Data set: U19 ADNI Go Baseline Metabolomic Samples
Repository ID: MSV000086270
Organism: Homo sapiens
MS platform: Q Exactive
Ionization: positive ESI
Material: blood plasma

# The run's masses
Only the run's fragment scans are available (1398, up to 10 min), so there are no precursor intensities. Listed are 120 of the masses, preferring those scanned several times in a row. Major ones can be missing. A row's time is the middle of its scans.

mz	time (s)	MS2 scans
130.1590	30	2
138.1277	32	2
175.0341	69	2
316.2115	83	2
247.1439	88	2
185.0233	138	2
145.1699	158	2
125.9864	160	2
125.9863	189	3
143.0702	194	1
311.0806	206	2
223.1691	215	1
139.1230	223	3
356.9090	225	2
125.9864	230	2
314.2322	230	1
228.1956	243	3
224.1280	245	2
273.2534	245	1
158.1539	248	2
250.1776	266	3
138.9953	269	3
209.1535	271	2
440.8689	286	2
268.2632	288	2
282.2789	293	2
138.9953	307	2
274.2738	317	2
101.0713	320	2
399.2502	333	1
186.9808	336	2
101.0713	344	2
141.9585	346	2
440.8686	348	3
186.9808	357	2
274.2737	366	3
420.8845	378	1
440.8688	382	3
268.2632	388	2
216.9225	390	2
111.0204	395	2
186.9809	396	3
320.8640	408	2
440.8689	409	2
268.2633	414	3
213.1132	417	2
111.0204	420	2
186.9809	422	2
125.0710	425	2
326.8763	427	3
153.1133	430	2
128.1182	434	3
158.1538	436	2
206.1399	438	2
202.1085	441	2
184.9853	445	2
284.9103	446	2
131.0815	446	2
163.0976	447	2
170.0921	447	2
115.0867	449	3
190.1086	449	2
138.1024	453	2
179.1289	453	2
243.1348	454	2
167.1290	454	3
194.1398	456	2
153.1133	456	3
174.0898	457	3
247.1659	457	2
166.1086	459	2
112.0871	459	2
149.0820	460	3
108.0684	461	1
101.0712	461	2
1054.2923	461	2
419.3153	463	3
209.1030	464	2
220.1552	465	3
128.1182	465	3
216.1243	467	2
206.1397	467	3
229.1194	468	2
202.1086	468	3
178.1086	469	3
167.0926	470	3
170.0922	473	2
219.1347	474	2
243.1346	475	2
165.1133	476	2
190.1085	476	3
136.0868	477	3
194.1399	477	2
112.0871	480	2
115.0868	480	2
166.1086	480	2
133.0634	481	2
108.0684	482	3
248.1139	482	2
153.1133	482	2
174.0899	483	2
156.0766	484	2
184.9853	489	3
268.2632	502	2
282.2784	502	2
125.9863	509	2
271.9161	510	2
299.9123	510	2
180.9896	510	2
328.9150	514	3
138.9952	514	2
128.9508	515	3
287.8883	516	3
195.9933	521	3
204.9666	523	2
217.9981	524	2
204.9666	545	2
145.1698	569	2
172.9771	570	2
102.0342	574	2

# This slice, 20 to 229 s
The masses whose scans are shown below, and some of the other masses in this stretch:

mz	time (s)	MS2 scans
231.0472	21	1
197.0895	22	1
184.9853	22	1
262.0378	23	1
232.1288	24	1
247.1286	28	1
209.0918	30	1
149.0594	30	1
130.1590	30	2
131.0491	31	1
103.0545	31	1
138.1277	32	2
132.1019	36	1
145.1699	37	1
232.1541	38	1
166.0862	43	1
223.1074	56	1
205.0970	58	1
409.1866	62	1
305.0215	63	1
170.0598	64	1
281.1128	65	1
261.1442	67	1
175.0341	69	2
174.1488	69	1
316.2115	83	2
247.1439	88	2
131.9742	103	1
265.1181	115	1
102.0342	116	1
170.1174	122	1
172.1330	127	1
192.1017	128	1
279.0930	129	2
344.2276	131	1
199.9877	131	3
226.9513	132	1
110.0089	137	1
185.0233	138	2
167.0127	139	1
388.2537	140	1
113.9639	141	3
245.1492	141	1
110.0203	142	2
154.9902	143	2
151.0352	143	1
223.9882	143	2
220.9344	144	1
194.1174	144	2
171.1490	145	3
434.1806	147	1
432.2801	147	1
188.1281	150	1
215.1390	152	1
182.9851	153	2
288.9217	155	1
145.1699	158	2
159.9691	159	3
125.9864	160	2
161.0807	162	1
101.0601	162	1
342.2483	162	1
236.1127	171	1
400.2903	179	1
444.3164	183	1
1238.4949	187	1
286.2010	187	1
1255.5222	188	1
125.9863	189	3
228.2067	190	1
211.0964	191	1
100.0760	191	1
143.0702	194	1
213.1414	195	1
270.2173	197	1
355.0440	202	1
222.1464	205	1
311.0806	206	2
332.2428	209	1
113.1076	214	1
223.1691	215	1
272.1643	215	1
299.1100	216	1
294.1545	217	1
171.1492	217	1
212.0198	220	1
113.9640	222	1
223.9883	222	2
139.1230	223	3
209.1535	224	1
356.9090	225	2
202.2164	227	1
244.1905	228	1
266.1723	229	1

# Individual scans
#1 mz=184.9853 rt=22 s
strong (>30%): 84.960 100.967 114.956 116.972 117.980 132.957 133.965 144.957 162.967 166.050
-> Likely inorganic or metal-containing ion.

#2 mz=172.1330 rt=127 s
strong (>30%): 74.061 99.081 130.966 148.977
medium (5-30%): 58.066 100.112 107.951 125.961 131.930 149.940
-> Likely formula C9H17NO2 ([M+H]+, ion C9H18NO2+).
Peak assignments:
  58.066 C3H8N+
  74.061 C3H8NO+ (C6H10O lost)
  99.081 C6H11O+ (C3H7NO lost)
  100.112 C6H14N+ (C3H4O2 lost)

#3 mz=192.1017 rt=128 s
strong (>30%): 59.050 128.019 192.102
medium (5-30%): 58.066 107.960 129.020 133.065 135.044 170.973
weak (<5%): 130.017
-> Tentative composition C11H14NO2+. A better scan would help confirm this.
Peak assignments:
  58.066 C3H8N+
  59.050 C3H7O+
  133.065 C9H9O+ (C2H5NO lost)
  135.044 C8H7O2+ (C3H7N lost)
  192.102 C11H14NO2+ (precursor)

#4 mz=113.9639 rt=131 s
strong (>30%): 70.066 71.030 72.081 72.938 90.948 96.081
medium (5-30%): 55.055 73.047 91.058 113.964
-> Likely iron adduct ion: FeC2H4NO+. A better scan would help confirm this.

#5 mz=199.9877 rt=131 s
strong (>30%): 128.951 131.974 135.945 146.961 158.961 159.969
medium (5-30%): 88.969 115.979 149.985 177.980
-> Likely inorganic or metal-containing ion.

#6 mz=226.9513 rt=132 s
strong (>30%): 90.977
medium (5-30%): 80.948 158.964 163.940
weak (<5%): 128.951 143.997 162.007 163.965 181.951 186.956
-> Likely salt cluster ion.

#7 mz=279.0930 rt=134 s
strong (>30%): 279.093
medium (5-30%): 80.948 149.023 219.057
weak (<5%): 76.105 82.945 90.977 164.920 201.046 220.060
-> Tentative composition C18H16OP+. A better scan would help confirm this.

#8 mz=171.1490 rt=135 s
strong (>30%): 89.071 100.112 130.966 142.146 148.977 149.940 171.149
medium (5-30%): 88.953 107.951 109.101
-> Likely formula C9H18N2O ([M+H]+, ion C9H19N2O+). Some main peaks are unassigned, so the spectrum may be mixed.

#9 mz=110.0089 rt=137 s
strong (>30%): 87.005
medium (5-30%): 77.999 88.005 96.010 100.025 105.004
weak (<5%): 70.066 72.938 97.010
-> Likely magnesium adduct ion: MgC3H4NO2+.

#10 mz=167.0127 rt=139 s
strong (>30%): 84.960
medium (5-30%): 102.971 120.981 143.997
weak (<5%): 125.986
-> Likely inorganic or metal-containing ion.

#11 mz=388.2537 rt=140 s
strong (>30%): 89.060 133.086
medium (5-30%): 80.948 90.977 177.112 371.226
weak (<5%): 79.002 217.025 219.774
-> Likely Octaethylene glycol, OCCOCCOCCOCCOCCOCCOCCOCCO (C16H34O9, [M+NH4]+). Class: Organooxygen compounds.
Peak assignments:
  89.060 C4H9O2+
  133.086 C6H13O3+
  177.112 C8H17O4+
Ranked candidates for C16H34O9 [M+NH4]+:
  Octaethylene glycol, OCCOCCOCCOCCOCCOCCOCCOCCO: 0.88
  other: 0.12

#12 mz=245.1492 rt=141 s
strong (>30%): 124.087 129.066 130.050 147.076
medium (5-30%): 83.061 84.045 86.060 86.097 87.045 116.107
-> Tentatively hexanoylglutamine, CCCCCC(=O)NC(CCC(N)=O)C(=O)O (C11H20N2O4, [M+H]+). Class: Carboxylic acids and derivatives.
Peak assignments:
  83.061 C4H7N2+
  84.045 C4H6NO+
  86.060 C4H8NO+
  86.097 C5H12N+
  87.045 C4H7O2+
  116.107 C6H14NO+
  129.066 C5H9N2O2+
  130.050 C5H8NO3+
  147.076 C5H11N2O3+ (C6H10O lost)
Ranked candidates for C11H20N2O4 [M+H]+:
  hexanoylglutamine, CCCCCC(=O)NC(CCC(N)=O)C(=O)O: 0.54
  isocaproylglutamine, CC(C)CCC(=O)NC(CCC(N)=O)C(=O)O: 0.05
  other: 0.41

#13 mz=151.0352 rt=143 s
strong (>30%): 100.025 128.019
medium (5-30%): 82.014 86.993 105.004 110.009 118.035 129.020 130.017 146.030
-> Likely magnesium adduct ion: MgC5H7N2O2+.

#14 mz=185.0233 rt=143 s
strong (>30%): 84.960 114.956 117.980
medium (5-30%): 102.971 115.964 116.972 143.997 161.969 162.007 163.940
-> Likely inorganic or metal-containing ion.

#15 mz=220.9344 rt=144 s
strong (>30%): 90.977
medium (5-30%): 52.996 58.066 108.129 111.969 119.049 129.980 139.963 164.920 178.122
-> Likely inorganic or metal-containing ion.

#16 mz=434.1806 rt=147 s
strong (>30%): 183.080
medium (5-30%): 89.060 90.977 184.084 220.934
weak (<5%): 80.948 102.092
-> Tentative composition C22H28NO8+.
Peak assignments:
  89.060 C4H9O2+
  183.080 C13H11O+

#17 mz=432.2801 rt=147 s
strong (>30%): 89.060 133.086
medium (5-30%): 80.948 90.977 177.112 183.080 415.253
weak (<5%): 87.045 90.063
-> Likely Nonaethylene glycol, OCCOCCOCCOCCOCCOCCOCCOCCOCCO (C18H38O10, [M+NH4]+). Class: Organooxygen compounds.
Peak assignments:
  87.045 C4H7O2+
  89.060 C4H9O2+
  133.086 C6H13O3+
  177.112 C8H17O4+
  183.080 C13H11O+
  415.253 C18H39O10+ (NH3 lost)
Ranked candidates for C18H38O10 [M+NH4]+:
  Nonaethylene glycol, OCCOCCOCCOCCOCCOCCOCCOCCOCCO: 0.85
  other: 0.15

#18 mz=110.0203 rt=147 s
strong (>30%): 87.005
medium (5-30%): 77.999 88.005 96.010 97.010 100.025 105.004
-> Likely inorganic or metal-containing ion.

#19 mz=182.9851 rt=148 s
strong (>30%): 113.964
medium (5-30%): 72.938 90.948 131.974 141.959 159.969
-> Likely inorganic or metal-containing ion.

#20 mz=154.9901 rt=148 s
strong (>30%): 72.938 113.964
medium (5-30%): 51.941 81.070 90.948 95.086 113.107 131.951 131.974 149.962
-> Likely inorganic or metal-containing ion.

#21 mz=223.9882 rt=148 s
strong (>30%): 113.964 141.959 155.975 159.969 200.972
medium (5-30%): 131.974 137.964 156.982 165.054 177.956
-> Likely inorganic or metal-containing ion.

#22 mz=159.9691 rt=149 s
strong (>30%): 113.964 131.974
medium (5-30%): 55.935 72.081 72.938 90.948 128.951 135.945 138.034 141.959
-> Likely inorganic or metal-containing ion.

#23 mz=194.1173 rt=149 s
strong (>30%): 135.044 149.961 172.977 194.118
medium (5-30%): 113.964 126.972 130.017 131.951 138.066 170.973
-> The ion is C11H16NO2+. A better scan would help confirm this.

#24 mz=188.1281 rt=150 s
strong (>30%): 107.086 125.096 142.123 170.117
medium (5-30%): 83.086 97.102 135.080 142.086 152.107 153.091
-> Tentatively 9-amino-9-oxononanoic acid, NC(=O)CCCCCCCC(=O)O (C9H17NO3, [M+H]+). Class: Fatty Acyls.
Peak assignments:
  83.086 C6H11+
  97.102 C7H13+ (C2H5NO3 lost)
  107.086 C8H11+
  125.096 C8H13O+ (CH5NO2 lost)
  135.080 C9H11O+ (2 H2O + NH3 lost)
  142.086 C7H12NO2+ (C2H6O lost)
  142.123 C8H16NO+ (CH2O2 lost)
  152.107 C9H14NO+ (2 H2O lost)
  153.091 C9H13O2+ (H2O + NH3 lost)
  170.117 C9H16NO2+ (H2O lost)
Ranked candidates for C9H17NO3 [M+H]+:
  9-amino-9-oxononanoic acid, NC(=O)CCCCCCCC(=O)O: 0.51
  8-amino-7-oxononanoic acid, CC(N)C(=O)CCCCCC(=O)O: 0.07
  8-amino-2-methyl-8-oxooctanoic acid, CC(CCCCCC(N)=O)C(=O)O: 0.05
  other: 0.37

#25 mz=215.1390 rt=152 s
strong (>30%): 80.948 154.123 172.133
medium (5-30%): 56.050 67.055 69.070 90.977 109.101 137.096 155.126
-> The ion is C10H19N2O3+.
Peak assignments:
  56.050 C3H6N+
  67.055 C5H7+
  69.070 C5H9+
  109.101 C8H13+
  137.096 C9H13O+ (CH6N2O2 lost)
  154.123 C9H16NO+ (CH3NO2 lost)
  172.133 C9H18NO2+ (HNCO lost)

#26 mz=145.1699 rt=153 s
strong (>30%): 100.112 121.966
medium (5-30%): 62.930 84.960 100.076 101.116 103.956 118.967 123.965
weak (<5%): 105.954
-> Likely formula C8H20N2 ([M+H]+, ion C8H21N2+). Some main peaks are unassigned, so the spectrum may be mixed.

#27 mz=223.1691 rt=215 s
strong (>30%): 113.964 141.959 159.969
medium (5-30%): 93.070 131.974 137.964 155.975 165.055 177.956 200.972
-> Likely formula C14H22O2 ([M+H]+, ion C14H23O2+). Some main peaks are unassigned, so the spectrum may be mixed.

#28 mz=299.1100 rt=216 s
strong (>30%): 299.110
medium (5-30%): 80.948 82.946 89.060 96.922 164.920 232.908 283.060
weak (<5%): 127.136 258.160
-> The ion is C12H20NaO7+. This ion alone may not settle the call.

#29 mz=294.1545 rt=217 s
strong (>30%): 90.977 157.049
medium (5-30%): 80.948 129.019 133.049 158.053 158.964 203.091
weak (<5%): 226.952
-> Likely Triethyl citrate, CCOC(=O)CC(O)(CC(=O)OCC)C(=O)OCC (C12H20O7, [M+NH4]+). Class: Carboxylic acids and derivatives.
Peak assignments:
  129.019 C5H5O4+
  133.049 C5H9O4+
  157.049 C7H9O4+
  203.091 C9H15O5+ (C3H9NO2 lost)
Ranked candidates for C12H20O7 [M+NH4]+:
  Triethyl citrate, CCOC(=O)CC(O)(CC(=O)OCC)C(=O)OCC: 0.89
  other: 0.11

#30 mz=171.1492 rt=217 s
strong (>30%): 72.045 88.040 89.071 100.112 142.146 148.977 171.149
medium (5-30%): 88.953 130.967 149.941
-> Likely formula C9H18N2O ([M+H]+, ion C9H19N2O+).
Peak assignments:
  72.045 C3H6NO+ (C6H13N lost)
  89.071 C3H9N2O+ (C6H10 lost)
  100.112 C6H14N+ (C3H5NO lost)
  171.149 C9H19N2O+ (precursor)
Ranked candidates for C9H18N2O [M+H]+:
  3-Cyclohexyl-1,1-dimethylurea, CN(C)C(=O)NC1CCCCC1: 0.31
  1-Cyclohexyl-3-ethylurea, CCNC(=O)NC1CCCCC1: 0.04
  other: 0.65

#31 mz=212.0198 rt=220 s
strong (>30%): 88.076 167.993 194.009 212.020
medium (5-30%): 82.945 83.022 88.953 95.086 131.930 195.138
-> Tentatively 2-(1,3-benzothiazol-2-ylsulfanyl)ethanol, OCCSc1nc2ccccc2s1 (C9H9NOS2, [M+H]+).

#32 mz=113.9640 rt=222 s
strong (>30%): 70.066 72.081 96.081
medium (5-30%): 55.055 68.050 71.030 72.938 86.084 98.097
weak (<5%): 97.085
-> No formula scored well. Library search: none.

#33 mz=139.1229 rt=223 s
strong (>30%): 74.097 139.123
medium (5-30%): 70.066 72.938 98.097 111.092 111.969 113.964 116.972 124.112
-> Tentative composition C8H15N2+. This spectrum alone may not be enough to confirm it.

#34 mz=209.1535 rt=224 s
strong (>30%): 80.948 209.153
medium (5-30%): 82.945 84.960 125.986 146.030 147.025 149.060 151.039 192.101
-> The ion is C13H21O2+. A better scan would help confirm this. Some main peaks are unassigned, so the spectrum may be mixed.

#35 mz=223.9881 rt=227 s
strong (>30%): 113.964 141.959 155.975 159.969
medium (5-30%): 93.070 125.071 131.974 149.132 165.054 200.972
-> Likely inorganic or metal-containing ion.

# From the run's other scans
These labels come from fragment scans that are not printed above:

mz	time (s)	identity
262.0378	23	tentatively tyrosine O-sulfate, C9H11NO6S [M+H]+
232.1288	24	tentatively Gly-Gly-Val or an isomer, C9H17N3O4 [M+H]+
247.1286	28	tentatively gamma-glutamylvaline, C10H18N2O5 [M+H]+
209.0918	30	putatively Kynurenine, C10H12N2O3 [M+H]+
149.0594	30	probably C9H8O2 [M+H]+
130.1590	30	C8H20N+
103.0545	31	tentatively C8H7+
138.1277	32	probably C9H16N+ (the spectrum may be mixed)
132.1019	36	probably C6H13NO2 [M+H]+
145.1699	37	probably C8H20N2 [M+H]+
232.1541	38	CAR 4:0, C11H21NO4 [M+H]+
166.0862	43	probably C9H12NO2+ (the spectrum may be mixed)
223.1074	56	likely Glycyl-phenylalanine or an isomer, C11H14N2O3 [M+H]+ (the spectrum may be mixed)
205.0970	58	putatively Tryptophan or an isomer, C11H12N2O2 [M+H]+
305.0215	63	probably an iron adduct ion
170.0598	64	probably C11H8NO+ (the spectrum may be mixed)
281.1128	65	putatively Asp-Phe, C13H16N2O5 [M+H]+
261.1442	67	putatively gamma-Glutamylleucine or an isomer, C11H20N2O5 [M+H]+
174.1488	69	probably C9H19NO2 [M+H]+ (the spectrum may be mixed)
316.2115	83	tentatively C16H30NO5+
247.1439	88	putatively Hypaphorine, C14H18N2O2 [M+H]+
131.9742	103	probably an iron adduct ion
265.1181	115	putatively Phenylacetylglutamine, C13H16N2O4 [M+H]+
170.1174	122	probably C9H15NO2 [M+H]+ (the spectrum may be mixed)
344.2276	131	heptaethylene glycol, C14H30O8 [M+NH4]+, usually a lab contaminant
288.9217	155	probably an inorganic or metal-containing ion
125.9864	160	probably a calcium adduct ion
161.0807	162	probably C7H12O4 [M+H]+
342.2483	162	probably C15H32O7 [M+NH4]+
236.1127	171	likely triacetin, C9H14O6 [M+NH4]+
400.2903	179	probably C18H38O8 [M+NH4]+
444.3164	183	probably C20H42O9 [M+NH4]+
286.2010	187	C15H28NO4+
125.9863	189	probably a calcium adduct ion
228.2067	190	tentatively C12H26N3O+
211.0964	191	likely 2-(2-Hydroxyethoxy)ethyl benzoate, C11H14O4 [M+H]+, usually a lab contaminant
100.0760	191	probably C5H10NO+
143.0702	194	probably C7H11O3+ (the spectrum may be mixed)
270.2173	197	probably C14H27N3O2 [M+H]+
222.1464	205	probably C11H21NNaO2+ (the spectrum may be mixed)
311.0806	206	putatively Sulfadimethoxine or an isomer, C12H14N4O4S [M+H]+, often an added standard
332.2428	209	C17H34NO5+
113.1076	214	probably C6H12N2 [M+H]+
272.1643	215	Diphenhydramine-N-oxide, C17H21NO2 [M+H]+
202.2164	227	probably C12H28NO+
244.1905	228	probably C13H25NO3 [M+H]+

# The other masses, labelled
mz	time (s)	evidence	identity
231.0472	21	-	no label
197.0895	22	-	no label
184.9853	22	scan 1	probably an inorganic or metal-containing ion
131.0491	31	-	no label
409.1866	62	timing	probably [2M+H]+ of the molecule that gives 205.0970 (putatively Tryptophan or an isomer)
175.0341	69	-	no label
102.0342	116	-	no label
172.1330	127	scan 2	probably C9H17NO2 [M+H]+
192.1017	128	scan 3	tentatively C11H14NO2+
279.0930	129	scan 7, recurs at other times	tentatively C18H16OP+ (perhaps background, or a peak's tail)
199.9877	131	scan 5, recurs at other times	probably an inorganic or metal-containing ion (perhaps background, or a peak's tail)
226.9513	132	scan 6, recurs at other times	probably a salt cluster ion (perhaps background, or a peak's tail)
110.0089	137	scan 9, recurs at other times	probably a magnesium adduct ion (perhaps background, or a peak's tail)
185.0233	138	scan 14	probably an inorganic or metal-containing ion
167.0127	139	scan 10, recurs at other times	probably an inorganic or metal-containing ion (perhaps background, or a peak's tail)
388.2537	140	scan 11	likely Octaethylene glycol, C16H34O9 [M+NH4]+, usually a lab contaminant
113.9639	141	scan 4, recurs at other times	probably an iron adduct ion (perhaps background, or a peak's tail)
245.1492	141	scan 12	tentatively hexanoylglutamine, C11H20N2O4 [M+H]+
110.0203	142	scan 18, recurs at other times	probably an inorganic or metal-containing ion (perhaps background, or a peak's tail)
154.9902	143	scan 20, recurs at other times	probably an inorganic or metal-containing ion (perhaps background, or a peak's tail)
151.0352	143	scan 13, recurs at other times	probably a magnesium adduct ion (perhaps background, or a peak's tail)
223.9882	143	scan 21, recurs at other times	probably an inorganic or metal-containing ion (perhaps background, or a peak's tail)
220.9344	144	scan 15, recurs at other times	probably an inorganic or metal-containing ion (perhaps background, or a peak's tail)
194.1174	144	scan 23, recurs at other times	probably C11H16NO2+ (perhaps background, or a peak's tail)
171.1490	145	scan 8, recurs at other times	probably C9H18N2O [M+H]+ (the spectrum may be mixed) (perhaps background, or a peak's tail)
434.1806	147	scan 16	tentatively C22H28NO8+
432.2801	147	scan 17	likely Nonaethylene glycol, C18H38O10 [M+NH4]+, usually a lab contaminant
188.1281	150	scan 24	tentatively 9-amino-9-oxononanoic acid, C9H17NO3 [M+H]+
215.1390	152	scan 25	C10H19N2O3+
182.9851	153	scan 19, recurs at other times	probably an inorganic or metal-containing ion (perhaps background, or a peak's tail)
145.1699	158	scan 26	probably C8H20N2 [M+H]+ (the spectrum may be mixed)
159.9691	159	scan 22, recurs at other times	probably an inorganic or metal-containing ion (perhaps background, or a peak's tail)
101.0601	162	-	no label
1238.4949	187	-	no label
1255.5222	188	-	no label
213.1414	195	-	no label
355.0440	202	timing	probably [M+2Na-H]+ of the molecule that gives 311.0806 (putatively Sulfadimethoxine or an isomer), often an added standard
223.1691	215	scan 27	probably C14H22O2 [M+H]+ (the spectrum may be mixed)
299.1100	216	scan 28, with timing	probably [M+Na]+ of the molecule that gives 294.1545 (likely Triethyl citrate), usually a lab contaminant
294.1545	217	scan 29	likely Triethyl citrate, C12H20O7 [M+NH4]+, usually a lab contaminant
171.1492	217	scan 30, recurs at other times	probably C9H18N2O [M+H]+ (perhaps background, or a peak's tail)
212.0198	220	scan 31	tentatively 2-(1,3-benzothiazol-2-ylsulfanyl)ethanol, C9H9NOS2 [M+H]+, usually a lab contaminant
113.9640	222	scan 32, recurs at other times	no label (perhaps background, or a peak's tail)
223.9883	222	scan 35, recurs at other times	probably an inorganic or metal-containing ion (perhaps background, or a peak's tail)
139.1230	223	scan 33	tentatively C8H15N2+
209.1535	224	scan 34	probably C13H21O2+ (the spectrum may be mixed)
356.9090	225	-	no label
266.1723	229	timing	probably [M+Na]+ of the molecule that gives 244.1905 (C13H25NO3)

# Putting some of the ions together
- At 58 s, 2 masses probably come from one molecule, putatively Tryptophan or an isomer (C11H12N2O2): 205.0970 [M+H]+ and 409.1866 [2M+H]+.
- At 206 s, 2 masses probably come from one molecule, putatively Sulfadimethoxine or an isomer (C12H14N4O4S), often an added standard: 311.0806 [M+H]+ and 355.0440 [M+2Na-H]+.
- At 217 s, 2 masses probably come from one molecule, likely Triethyl citrate (C12H20O7), usually a lab contaminant: 294.1545 [M+NH4]+ and 299.1100 [M+Na]+.
- At 228 s, 2 masses probably come from one molecule, C13H25NO3: 244.1905 [M+H]+ and 266.1723 [M+Na]+.